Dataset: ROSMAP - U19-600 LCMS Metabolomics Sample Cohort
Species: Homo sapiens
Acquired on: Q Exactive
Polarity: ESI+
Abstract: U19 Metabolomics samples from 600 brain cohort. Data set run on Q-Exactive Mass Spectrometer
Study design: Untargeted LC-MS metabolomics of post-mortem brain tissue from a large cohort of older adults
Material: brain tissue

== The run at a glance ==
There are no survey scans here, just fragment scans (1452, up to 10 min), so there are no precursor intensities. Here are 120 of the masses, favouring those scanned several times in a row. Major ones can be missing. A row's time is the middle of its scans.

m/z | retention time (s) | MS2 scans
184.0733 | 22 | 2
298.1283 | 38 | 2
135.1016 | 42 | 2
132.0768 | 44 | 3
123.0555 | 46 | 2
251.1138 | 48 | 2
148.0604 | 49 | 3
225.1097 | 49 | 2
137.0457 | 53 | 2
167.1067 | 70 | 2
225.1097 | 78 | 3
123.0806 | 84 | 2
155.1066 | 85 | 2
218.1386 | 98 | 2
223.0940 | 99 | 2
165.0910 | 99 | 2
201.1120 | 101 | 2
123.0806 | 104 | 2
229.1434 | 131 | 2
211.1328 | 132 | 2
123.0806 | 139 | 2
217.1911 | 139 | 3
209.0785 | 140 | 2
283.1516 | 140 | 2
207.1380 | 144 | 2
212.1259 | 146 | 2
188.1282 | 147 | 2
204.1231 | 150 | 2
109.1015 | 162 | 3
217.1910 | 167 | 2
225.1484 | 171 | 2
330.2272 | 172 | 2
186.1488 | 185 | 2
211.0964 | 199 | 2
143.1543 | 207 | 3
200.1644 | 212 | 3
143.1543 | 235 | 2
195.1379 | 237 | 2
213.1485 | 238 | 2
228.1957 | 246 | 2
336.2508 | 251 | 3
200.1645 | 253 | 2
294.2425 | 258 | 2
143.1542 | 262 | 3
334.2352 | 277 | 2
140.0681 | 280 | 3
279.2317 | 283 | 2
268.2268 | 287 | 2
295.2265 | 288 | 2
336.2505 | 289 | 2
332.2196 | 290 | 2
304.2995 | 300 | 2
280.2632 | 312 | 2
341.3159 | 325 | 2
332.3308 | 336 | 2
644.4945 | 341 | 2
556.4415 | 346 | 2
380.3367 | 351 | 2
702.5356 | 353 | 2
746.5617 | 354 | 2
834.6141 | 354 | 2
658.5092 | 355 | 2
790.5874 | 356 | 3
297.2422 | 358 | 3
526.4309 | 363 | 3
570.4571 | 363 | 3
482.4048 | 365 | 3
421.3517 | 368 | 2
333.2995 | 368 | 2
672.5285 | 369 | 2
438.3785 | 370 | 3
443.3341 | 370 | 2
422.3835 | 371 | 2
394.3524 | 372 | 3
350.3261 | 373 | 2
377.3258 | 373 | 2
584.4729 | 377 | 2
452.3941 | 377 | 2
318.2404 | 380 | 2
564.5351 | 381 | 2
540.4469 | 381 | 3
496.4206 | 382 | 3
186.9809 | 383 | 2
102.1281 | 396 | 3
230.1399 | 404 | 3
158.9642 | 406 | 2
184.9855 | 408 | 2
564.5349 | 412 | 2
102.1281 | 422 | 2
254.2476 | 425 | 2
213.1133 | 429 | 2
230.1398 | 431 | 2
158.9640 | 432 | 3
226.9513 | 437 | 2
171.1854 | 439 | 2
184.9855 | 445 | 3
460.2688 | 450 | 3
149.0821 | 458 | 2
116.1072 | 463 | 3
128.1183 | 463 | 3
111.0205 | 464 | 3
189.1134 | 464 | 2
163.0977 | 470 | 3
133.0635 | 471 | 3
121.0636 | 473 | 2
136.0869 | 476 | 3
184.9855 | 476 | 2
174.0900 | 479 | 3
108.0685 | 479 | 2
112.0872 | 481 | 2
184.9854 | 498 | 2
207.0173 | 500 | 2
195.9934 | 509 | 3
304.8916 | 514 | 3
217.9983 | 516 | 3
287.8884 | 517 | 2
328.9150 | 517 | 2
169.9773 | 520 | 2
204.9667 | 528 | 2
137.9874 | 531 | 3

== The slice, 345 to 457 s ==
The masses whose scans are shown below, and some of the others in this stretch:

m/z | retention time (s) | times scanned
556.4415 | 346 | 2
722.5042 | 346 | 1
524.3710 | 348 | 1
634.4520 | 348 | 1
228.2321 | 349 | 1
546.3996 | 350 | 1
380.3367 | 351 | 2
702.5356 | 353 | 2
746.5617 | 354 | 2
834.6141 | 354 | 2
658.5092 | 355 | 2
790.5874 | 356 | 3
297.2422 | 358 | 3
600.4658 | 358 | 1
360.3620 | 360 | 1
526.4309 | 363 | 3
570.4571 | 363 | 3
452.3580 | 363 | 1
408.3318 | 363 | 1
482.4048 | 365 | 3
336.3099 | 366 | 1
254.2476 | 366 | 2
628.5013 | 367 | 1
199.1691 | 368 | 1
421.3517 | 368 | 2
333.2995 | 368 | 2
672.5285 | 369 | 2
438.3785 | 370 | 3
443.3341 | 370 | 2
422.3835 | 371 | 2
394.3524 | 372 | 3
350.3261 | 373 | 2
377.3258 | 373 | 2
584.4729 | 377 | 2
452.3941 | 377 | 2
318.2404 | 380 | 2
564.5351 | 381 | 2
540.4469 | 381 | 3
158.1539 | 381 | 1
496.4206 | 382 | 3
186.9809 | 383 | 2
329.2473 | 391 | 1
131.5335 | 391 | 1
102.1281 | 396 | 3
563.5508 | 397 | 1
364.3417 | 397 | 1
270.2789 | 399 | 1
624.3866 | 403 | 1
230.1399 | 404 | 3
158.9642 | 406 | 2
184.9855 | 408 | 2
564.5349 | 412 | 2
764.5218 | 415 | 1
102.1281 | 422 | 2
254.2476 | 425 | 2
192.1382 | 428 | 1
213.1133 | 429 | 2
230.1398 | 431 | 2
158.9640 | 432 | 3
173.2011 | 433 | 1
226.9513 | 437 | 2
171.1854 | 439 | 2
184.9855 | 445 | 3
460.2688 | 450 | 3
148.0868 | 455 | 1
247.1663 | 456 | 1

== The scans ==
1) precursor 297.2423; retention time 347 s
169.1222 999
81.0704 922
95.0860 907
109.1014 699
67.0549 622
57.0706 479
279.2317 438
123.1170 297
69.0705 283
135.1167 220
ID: Composition C18H33O3+; not identified further.
Peaks: 279.2317 C18H31O2+; 169.1222 C10H17O2+; 135.1167 C10H15+; 123.1170 C9H15+; 109.1014 C8H13+; 95.0860 C7H11+; 81.0704 C6H9+; 69.0705 C5H9+; 67.0549 C5H7+; 57.0706 C4H9+

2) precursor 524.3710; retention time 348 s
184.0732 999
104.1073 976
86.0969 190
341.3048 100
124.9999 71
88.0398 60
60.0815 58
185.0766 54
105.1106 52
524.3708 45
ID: Fragments are those of a lysophosphatidylcholine. Mass fits LPC 18:0, C26H54NO7P, as [M+H]+.
Peaks: 524.3708 C26H55NO7P+ (precursor); 341.3048 C21H41O3+; 184.0732 C5H15NO4P+; 124.9999 C2H6O4P+; 104.1073 C5H14NO+; 88.0398 C3H6NO2+; 86.0969 C5H12N+; 60.0815 C3H10N+

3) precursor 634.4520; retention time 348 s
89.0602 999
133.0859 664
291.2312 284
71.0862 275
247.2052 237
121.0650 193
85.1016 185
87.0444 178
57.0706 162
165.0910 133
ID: C33H60O10, seen as [M+NH4]+. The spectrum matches Nonoxynol-9, CCCCCCCCCc1ccc(OCCOCCOCCOCCOCCOCCOCCOCCOCCO)cc1 (MSI level 2). Regioisomers cannot be ruled out by MS2. Class: Benzenoids / Phenol ethers.
Peaks: 247.2052 C17H27O+ (piece *CCOc1ccc(CCCCCCCCC)cc1); 165.0910 C10H13O2+; 133.0859 C6H13O3+ (piece *CCOCCOCCO); 121.0650 C8H9O+; 89.0602 C4H9O2+ (piece *CCOCCO); 87.0444 C4H7O2+; 85.1016 C6H13+ (piece *CCCCCC); 71.0862 C5H11+ (piece *CCCCC); 57.0706 C4H9+ (piece *CCCC)

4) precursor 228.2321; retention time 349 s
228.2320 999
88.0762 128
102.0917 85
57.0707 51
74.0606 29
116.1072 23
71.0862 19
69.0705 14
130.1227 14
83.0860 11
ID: Tetradecanamide, CCCCCCCCCCCCCC(N)=O or a close isomer (C14H29NO, [M+H]+). Likely class: Fatty Acyls.
Peaks: 228.2320 C14H30NO+ (precursor); 130.1227 C7H16NO+; 116.1072 C6H14NO+; 102.0917 C5H12NO+; 88.0762 C4H10NO+; 83.0860 C6H11+; 74.0606 C3H8NO+; 71.0862 C5H11+; 69.0705 C5H9+; 57.0707 C4H9+

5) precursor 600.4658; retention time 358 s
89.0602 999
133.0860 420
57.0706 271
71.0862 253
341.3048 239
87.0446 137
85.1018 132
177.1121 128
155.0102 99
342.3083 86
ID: Polidocanol, CCCCCCCCCCCCOCCOCCOCCOCCOCCOCCOCCOCCOCCO or a close isomer (C30H62O10, [M+NH4]+). Likely class: Organooxygen compounds.
Peaks: 177.1121 C8H17O4+; 133.0860 C6H13O3+; 89.0602 C4H9O2+; 87.0446 C4H7O2+; 85.1018 C6H13+; 71.0862 C5H11+; 57.0706 C4H9+

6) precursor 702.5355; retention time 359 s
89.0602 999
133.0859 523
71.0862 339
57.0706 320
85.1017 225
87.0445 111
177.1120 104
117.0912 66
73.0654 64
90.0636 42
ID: Ion C35H76NO12+, likely [M+NH4]+ of C35H72O12; structure open. Likely class: Organooxygen compounds.
Peaks: 177.1120 C8H17O4+; 133.0859 C6H13O3+; 117.0912 C6H13O2+; 89.0602 C4H9O2+; 87.0445 C4H7O2+; 85.1017 C6H13+; 73.0654 C4H9O+; 71.0862 C5H11+; 57.0706 C4H9+

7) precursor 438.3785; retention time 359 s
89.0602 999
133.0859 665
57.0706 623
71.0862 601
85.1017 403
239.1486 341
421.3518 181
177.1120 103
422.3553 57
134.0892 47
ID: Ion C23H52NO6+, likely [M+NH4]+ of C23H48O6; structure open. Likely class: Organooxygen compounds.
Peaks: 239.1486 C10H23O6+; 85.1017 C6H13+; 71.0862 C5H11+; 57.0706 C4H9+

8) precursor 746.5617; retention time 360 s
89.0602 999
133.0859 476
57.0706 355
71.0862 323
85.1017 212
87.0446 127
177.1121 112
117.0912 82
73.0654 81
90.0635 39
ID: Ion C37H80NO13+, likely [M+NH4]+ of C37H76O13; structure open. Likely class: Organooxygen compounds.
Peaks: 177.1121 C8H17O4+; 133.0859 C6H13O3+; 117.0912 C6H13O2+; 89.0602 C4H9O2+; 87.0446 C4H7O2+; 85.1017 C6H13+; 73.0654 C4H9O+; 71.0862 C5H11+; 57.0706 C4H9+

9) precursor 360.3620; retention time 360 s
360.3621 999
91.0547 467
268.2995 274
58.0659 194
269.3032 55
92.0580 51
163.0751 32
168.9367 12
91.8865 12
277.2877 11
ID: Cetalkonium, CCCCCCCCCCCCCCCC[N+](C)(C)Cc1ccccc1 or a close isomer (C25H46N, [M]+).
Peaks: 360.3621 C25H46N+ (precursor); 268.2995 C18H38N+; 91.0547 C7H7+; 58.0659 C3H8N+

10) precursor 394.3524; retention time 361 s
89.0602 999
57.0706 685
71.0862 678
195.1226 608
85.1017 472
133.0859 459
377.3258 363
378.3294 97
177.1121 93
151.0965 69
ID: Ion C21H48NO5+, likely [M+NH4]+ of C21H44O5; structure open. Likely class: Organooxygen compounds.
Peaks: 377.3258 C21H45O5+; 195.1226 C8H19O5+; 151.0965 C6H15O4+; 85.1017 C6H13+; 71.0862 C5H11+; 57.0706 C4H9+

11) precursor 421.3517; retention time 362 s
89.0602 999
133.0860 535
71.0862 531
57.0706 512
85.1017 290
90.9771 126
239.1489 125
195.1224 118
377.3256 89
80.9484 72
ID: Elutes with scan 7, and together they fit one molecule, C23H48O6, as [M+NH4]+ there and [M+H]+ here. That would make the ion C23H49O6+.
Peaks: 239.1489 C10H23O6+; 195.1224 C8H19O5+; 85.1017 C6H13+; 71.0862 C5H11+; 57.0706 C4H9+
Chance of each structure for C23H48O6 [M+H]+: 2-[2-[2-[2-(2-tridecoxyethoxy)ethoxy]ethoxy]ethoxy]ethanol, CCCCCCCCCCCCCOCCOCCOCCOCCOCCO: 48%; none of these: 52%

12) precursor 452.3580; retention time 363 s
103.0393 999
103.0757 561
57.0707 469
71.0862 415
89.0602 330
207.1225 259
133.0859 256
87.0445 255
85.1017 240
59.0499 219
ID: Ion C23H50NO7+, likely [M+NH4]+ of C23H46O7; structure open.
Peaks: 207.1225 C9H19O5+; 133.0859 C6H13O3+; 103.0757 C5H11O2+; 103.0393 C4H7O3+; 89.0602 C4H9O2+; 87.0445 C4H7O2+; 85.1017 C6H13+; 71.0862 C5H11+; 59.0499 C3H7O+; 57.0707 C4H9+

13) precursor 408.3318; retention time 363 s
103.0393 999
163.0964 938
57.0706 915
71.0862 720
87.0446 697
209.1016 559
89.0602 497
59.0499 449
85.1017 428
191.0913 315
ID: Ion C21H46NO6+, likely [M+NH4]+ of C21H42O6; structure open. Likely class: Carboxylic acids and derivatives.
Peaks: 209.1016 C8H17O6+; 191.0913 C8H15O5+; 163.0964 C7H15O4+; 103.0393 C4H7O3+; 87.0446 C4H7O2+; 85.1017 C6H13+; 71.0862 C5H11+; 59.0499 C3H7O+; 57.0706 C4H9+

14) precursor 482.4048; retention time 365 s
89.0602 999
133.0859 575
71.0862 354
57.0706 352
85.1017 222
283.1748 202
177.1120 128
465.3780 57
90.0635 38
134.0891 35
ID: Ion C25H56NO7+, likely [M+NH4]+ of C25H52O7; structure open. Likely class: Organooxygen compounds.
Peaks: 283.1748 C12H27O7+; 85.1017 C6H13+; 71.0862 C5H11+; 57.0706 C4H9+

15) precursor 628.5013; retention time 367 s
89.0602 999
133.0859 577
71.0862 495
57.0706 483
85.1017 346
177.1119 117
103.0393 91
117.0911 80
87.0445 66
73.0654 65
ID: Ion C32H70NO10+, likely [M+NH4]+ of C32H66O10; structure open. Likely class: Organooxygen compounds.
Peaks: 177.1119 C8H17O4+; 133.0859 C6H13O3+; 117.0911 C6H13O2+; 103.0393 C4H7O3+; 89.0602 C4H9O2+; 87.0445 C4H7O2+; 85.1017 C6H13+; 73.0654 C4H9O+; 71.0862 C5H11+; 57.0706 C4H9+
Chance of each structure for C32H66O10 [M+NH4]+: CCCCCCCCCCCCCCOCCOCCOCCOCCOCCOCCOCCOCCOCCO: 50%; none of these: 50%

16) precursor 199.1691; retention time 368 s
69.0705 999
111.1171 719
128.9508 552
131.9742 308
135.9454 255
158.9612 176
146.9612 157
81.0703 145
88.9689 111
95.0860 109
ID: Ion C12H23O2+, likely [M+H]+ of C12H22O2; structure open.
Peaks: 111.1171 C8H15+; 95.0860 C7H11+; 81.0703 C6H9+; 69.0705 C5H9+

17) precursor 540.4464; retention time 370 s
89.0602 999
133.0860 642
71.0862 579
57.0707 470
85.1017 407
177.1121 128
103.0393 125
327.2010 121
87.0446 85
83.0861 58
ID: Ion C28H62NO8+, likely [M+NH4]+ of C28H58O8; structure open. Likely class: Organooxygen compounds.
Peaks: 327.2010 C14H31O8+; 103.0393 C4H7O3+; 87.0446 C4H7O2+; 85.1017 C6H13+; 83.0861 C6H11+; 71.0862 C5H11+; 57.0707 C4H9+
Chance of each structure for C28H58O8 [M+NH4]+: CCCCCCCCCCCCCCOCCOCCOCCOCCOCCOCCOCCO: 48%; none of these: 52%

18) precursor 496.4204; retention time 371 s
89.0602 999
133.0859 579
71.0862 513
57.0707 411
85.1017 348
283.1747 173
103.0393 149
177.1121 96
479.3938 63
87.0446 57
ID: Ion C26H58NO7+, likely [M+NH4]+ of C26H54O7; structure open.
Peaks: 479.3938 C26H55O7+; 103.0393 C4H7O3+; 87.0446 C4H7O2+; 85.1017 C6H13+; 71.0862 C5H11+; 57.0707 C4H9+
Chance of each structure for C26H54O7 [M+NH4]+: 3,6,9,12,15,18-Hexaoxadotriacontan-1-ol, CCCCCCCCCCCCCCOCCOCCOCCOCCOCCOCCO: 48%; none of these: 52%

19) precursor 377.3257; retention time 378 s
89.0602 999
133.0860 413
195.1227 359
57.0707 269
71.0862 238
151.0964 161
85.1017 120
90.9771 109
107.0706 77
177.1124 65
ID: This mass peaks at the same time as that of scan 10, and together they fit one molecule, C21H44O5, as [M+NH4]+ there and [M+H]+ here. [M+H]+ of C21H44O5; a weak lead is 2-[2-[2-(2-tridecoxyethoxy)ethoxy]ethoxy]ethanol, CCCCCCCCCCCCCOCCOCCOCCOCCO or something close to it. Likely class: Organooxygen compounds.
Peaks: 195.1227 C8H19O5+; 151.0964 C6H15O4+; 107.0706 C4H11O3+; 85.1017 C6H13+; 71.0862 C5H11+; 57.0707 C4H9+

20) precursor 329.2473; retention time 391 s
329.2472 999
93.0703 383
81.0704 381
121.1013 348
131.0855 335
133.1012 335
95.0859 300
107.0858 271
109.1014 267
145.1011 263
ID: Composition C22H33O2+; not identified further. Likely class: Fatty Acyls.
Peaks: 329.2472 C22H33O2+ (precursor); 145.1011 C11H13+; 133.1012 C10H13+; 131.0855 C10H11+; 121.1013 C9H13+; 109.1014 C8H13+; 107.0858 C8H11+; 95.0859 C7H11+; 93.0703 C7H9+; 81.0704 C6H9+

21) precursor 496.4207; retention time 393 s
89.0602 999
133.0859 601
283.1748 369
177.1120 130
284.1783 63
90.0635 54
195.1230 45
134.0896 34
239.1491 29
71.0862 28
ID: Ion C26H58NO7+, likely [M+NH4]+ of C26H54O7; structure open. Likely class: Organooxygen compounds.
Peaks: 283.1748 C12H27O7+; 195.1230 C8H19O5+

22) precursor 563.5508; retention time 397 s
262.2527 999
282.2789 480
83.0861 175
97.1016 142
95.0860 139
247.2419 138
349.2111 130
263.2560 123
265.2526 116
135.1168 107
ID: Best ion formula, uncertain: C36H71N2O2+. Likely class: Fatty Acyls.
Peaks: 282.2789 C18H36NO+; 265.2526 C18H33O+; 262.2527 C18H32N+; 247.2419 C18H31+; 135.1168 C10H15+; 97.1016 C7H13+; 95.0860 C7H11+; 83.0861 C6H11+

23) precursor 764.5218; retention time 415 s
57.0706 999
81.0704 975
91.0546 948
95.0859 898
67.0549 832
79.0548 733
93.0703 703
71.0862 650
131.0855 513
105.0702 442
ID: Composition C43H75NO8P+; not identified further. Likely class: Glycerophospholipids.
Peaks: 131.0855 C10H11+; 105.0702 C8H9+; 95.0859 C7H11+; 93.0703 C7H9+; 91.0546 C7H7+; 81.0704 C6H9+; 79.0548 C6H7+; 71.0862 C5H11+; 67.0549 C5H7+; 57.0706 C4H9+

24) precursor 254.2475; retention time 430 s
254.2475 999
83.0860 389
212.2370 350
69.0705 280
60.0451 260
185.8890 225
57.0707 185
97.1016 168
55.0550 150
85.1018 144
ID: Composition C16H32NO+; not identified further.
Peaks: 254.2475 C16H32NO+ (precursor); 212.2370 C14H30N+; 97.1016 C7H13+; 85.1018 C6H13+; 83.0860 C6H11+; 69.0705 C5H9+; 60.0451 C2H6NO+; 57.0707 C4H9+; 55.0550 C4H7+
Chance of each structure: N-[(Z)-tetradec-9-enyl]acetamide, CCCCC=CCCCCCCCCNC(C)=O as [M+H]+: 18%; N-(3-hydroxytetradecan-2-yl)acetamide, CCCCCCCCCCCC(O)C(C)NC(C)=O as [M+H-H2O]+: 11%; none of these: 71%

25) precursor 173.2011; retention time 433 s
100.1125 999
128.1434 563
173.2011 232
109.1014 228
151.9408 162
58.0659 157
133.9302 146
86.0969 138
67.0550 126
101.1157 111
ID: Ion C10H25N2+, likely [M+H]+ of C10H24N2; structure open. Likely class: Organonitrogen compounds.
Peaks: 173.2011 C10H25N2+ (precursor); 128.1434 C8H18N+; 100.1125 C6H14N+; 86.0969 C5H12N+; 67.0550 C5H7+; 58.0659 C3H8N+

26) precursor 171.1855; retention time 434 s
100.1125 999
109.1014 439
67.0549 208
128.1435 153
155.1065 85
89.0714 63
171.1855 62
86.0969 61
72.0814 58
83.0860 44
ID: Ion C10H23N2+, likely [M+H]+ of C10H22N2; structure open.
Peaks: 171.1855 C10H23N2+ (precursor); 128.1435 C8H18N+; 100.1125 C6H14N+; 86.0969 C5H12N+; 83.0860 C6H11+; 72.0814 C4H10N+; 67.0549 C5H7+

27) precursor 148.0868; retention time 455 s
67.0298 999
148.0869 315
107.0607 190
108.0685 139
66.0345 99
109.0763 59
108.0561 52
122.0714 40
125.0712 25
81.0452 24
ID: Composition C8H10N3+; not identified further.
Peaks: 148.0869 C8H10N3+ (precursor); 109.0763 C6H9N2+; 108.0685 C6H8N2+•; 108.0561 C5H6N3+; 107.0607 C6H7N2+; 67.0298 C3H3N2+; 66.0345 C4H4N+
Chance of each structure for C8H9N3 [M+H]+: 5,7-dimethylimidazo[1,2-a]pyrimidine, Cc1cc(C)n2ccnc2n1: 19%; none of these: 81%

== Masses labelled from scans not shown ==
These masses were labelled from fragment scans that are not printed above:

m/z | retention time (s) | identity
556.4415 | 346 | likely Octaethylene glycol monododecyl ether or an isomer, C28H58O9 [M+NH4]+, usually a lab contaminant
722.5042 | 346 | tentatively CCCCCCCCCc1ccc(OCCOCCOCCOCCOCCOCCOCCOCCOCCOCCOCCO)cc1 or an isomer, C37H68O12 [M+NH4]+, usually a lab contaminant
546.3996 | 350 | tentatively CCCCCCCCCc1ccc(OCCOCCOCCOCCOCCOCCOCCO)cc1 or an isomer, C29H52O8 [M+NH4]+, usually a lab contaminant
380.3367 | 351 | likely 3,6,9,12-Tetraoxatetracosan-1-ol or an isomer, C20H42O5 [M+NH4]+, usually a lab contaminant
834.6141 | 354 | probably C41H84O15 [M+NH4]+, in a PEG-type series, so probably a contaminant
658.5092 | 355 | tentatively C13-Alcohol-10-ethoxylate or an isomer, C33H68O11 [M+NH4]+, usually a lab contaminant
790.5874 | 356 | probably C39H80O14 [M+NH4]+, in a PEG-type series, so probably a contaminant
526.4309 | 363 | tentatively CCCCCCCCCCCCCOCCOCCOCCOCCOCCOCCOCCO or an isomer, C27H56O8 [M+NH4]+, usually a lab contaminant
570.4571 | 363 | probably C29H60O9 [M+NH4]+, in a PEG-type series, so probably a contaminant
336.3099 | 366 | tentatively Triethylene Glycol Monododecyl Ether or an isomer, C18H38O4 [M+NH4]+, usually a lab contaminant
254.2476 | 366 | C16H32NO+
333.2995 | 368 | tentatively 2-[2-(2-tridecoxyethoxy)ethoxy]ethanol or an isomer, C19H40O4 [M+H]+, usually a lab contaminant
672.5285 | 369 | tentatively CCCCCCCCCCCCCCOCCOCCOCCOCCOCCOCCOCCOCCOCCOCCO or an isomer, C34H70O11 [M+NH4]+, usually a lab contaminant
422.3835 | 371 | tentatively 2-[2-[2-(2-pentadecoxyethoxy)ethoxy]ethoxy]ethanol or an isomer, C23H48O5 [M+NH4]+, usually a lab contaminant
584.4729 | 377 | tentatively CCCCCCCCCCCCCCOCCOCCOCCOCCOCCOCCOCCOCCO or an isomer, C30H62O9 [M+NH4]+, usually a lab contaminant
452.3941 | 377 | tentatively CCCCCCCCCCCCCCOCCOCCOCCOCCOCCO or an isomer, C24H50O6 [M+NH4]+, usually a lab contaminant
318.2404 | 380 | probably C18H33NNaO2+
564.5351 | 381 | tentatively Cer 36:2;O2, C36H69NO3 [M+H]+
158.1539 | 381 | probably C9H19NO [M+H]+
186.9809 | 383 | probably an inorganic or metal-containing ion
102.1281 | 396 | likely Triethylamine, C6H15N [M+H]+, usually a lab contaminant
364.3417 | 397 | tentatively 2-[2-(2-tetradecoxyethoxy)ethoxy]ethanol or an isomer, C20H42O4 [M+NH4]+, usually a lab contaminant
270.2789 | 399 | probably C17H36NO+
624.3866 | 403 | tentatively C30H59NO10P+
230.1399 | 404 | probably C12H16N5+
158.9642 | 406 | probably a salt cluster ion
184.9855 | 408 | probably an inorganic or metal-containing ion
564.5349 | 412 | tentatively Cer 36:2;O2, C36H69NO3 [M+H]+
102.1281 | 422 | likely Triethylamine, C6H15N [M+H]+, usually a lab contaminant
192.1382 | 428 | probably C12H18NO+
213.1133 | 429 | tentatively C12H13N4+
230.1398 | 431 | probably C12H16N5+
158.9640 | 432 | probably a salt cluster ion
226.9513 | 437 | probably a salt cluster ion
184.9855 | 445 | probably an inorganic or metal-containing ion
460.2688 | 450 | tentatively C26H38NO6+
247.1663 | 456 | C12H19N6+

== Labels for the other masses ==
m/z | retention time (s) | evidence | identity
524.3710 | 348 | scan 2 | LPC 18:0, C26H54NO7P [M+H]+
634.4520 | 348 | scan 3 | putatively Nonoxynol-9, C33H60O10 [M+NH4]+, usually a lab contaminant
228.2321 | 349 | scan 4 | Tetradecanamide or an isomer, C14H29NO [M+H]+, usually a lab contaminant
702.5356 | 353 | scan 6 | probably C35H72O12 [M+NH4]+, in a PEG-type series, so probably a contaminant
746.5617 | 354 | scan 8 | probably C37H76O13 [M+NH4]+, in a PEG-type series, so probably a contaminant
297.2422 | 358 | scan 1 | C18H33O3+
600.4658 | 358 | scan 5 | Polidocanol or an isomer, C30H62O10 [M+NH4]+, usually a lab contaminant
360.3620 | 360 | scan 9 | Cetalkonium or an isomer, C25H46N [M]+, usually a lab contaminant
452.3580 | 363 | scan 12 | probably C23H46O7 [M+NH4]+
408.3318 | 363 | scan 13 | probably C21H42O6 [M+NH4]+
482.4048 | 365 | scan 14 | probably C25H52O7 [M+NH4]+, in a PEG-type series, so probably a contaminant
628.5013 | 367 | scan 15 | probably C32H66O10 [M+NH4]+, in a PEG-type series, so probably a contaminant
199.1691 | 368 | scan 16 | probably C12H22O2 [M+H]+
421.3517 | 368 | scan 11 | probably C23H48O6 [M+H]+
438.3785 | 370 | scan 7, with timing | probably [M+NH4]+ of the molecule that gives 421.3517 (C23H48O6)
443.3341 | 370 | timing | probably [M+Na]+ of the molecule that gives 421.3517 (C23H48O6)
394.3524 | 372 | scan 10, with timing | probably [M+NH4]+ of the molecule that gives 377.3258 (C21H44O5), usually a lab contaminant
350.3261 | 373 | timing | probably [M+NH4]+ of the molecule that gives 333.2995 (tentatively 2-[2-(2-tridecoxyethoxy)ethoxy]ethanol or an isomer), usually a lab contaminant
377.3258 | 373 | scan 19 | tentatively 2-[2-[2-(2-tridecoxyethoxy)ethoxy]ethoxy]ethanol or an isomer, C21H44O5 [M+H]+, usually a lab contaminant
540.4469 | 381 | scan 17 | probably C28H58O8 [M+NH4]+, in a PEG-type series, so probably a contaminant
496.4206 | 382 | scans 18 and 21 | probably C26H54O7 [M+NH4]+, in a PEG-type series, so probably a contaminant
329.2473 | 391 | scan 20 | C22H33O2+
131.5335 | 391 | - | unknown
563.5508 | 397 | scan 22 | tentatively C36H71N2O2+
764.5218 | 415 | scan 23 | C43H75NO8P+
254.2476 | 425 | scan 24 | C16H32NO+
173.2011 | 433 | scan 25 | probably C10H24N2 [M+H]+
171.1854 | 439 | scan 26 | probably C10H22N2 [M+H]+
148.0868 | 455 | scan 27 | C8H10N3+

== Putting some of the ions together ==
- At 368 s, 3 masses probably come from one molecule, C23H48O6: 421.3517 [M+H]+, 443.3341 [M+Na]+ and 438.3785 [M+NH4]+.
- At 368 s, 2 masses probably come from one molecule, tentatively 2-[2-(2-tridecoxyethoxy)ethoxy]ethanol or an isomer (C19H40O4), usually a lab contaminant: 333.2995 [M+H]+ and 350.3261 [M+NH4]+.
- At 373 s, 2 masses probably come from one molecule, tentatively 2-[2-[2-(2-tridecoxyethoxy)ethoxy]ethoxy]ethanol or an isomer (C21H44O5), usually a lab contaminant: 377.3258 [M+H]+ and 394.3524 [M+NH4]+.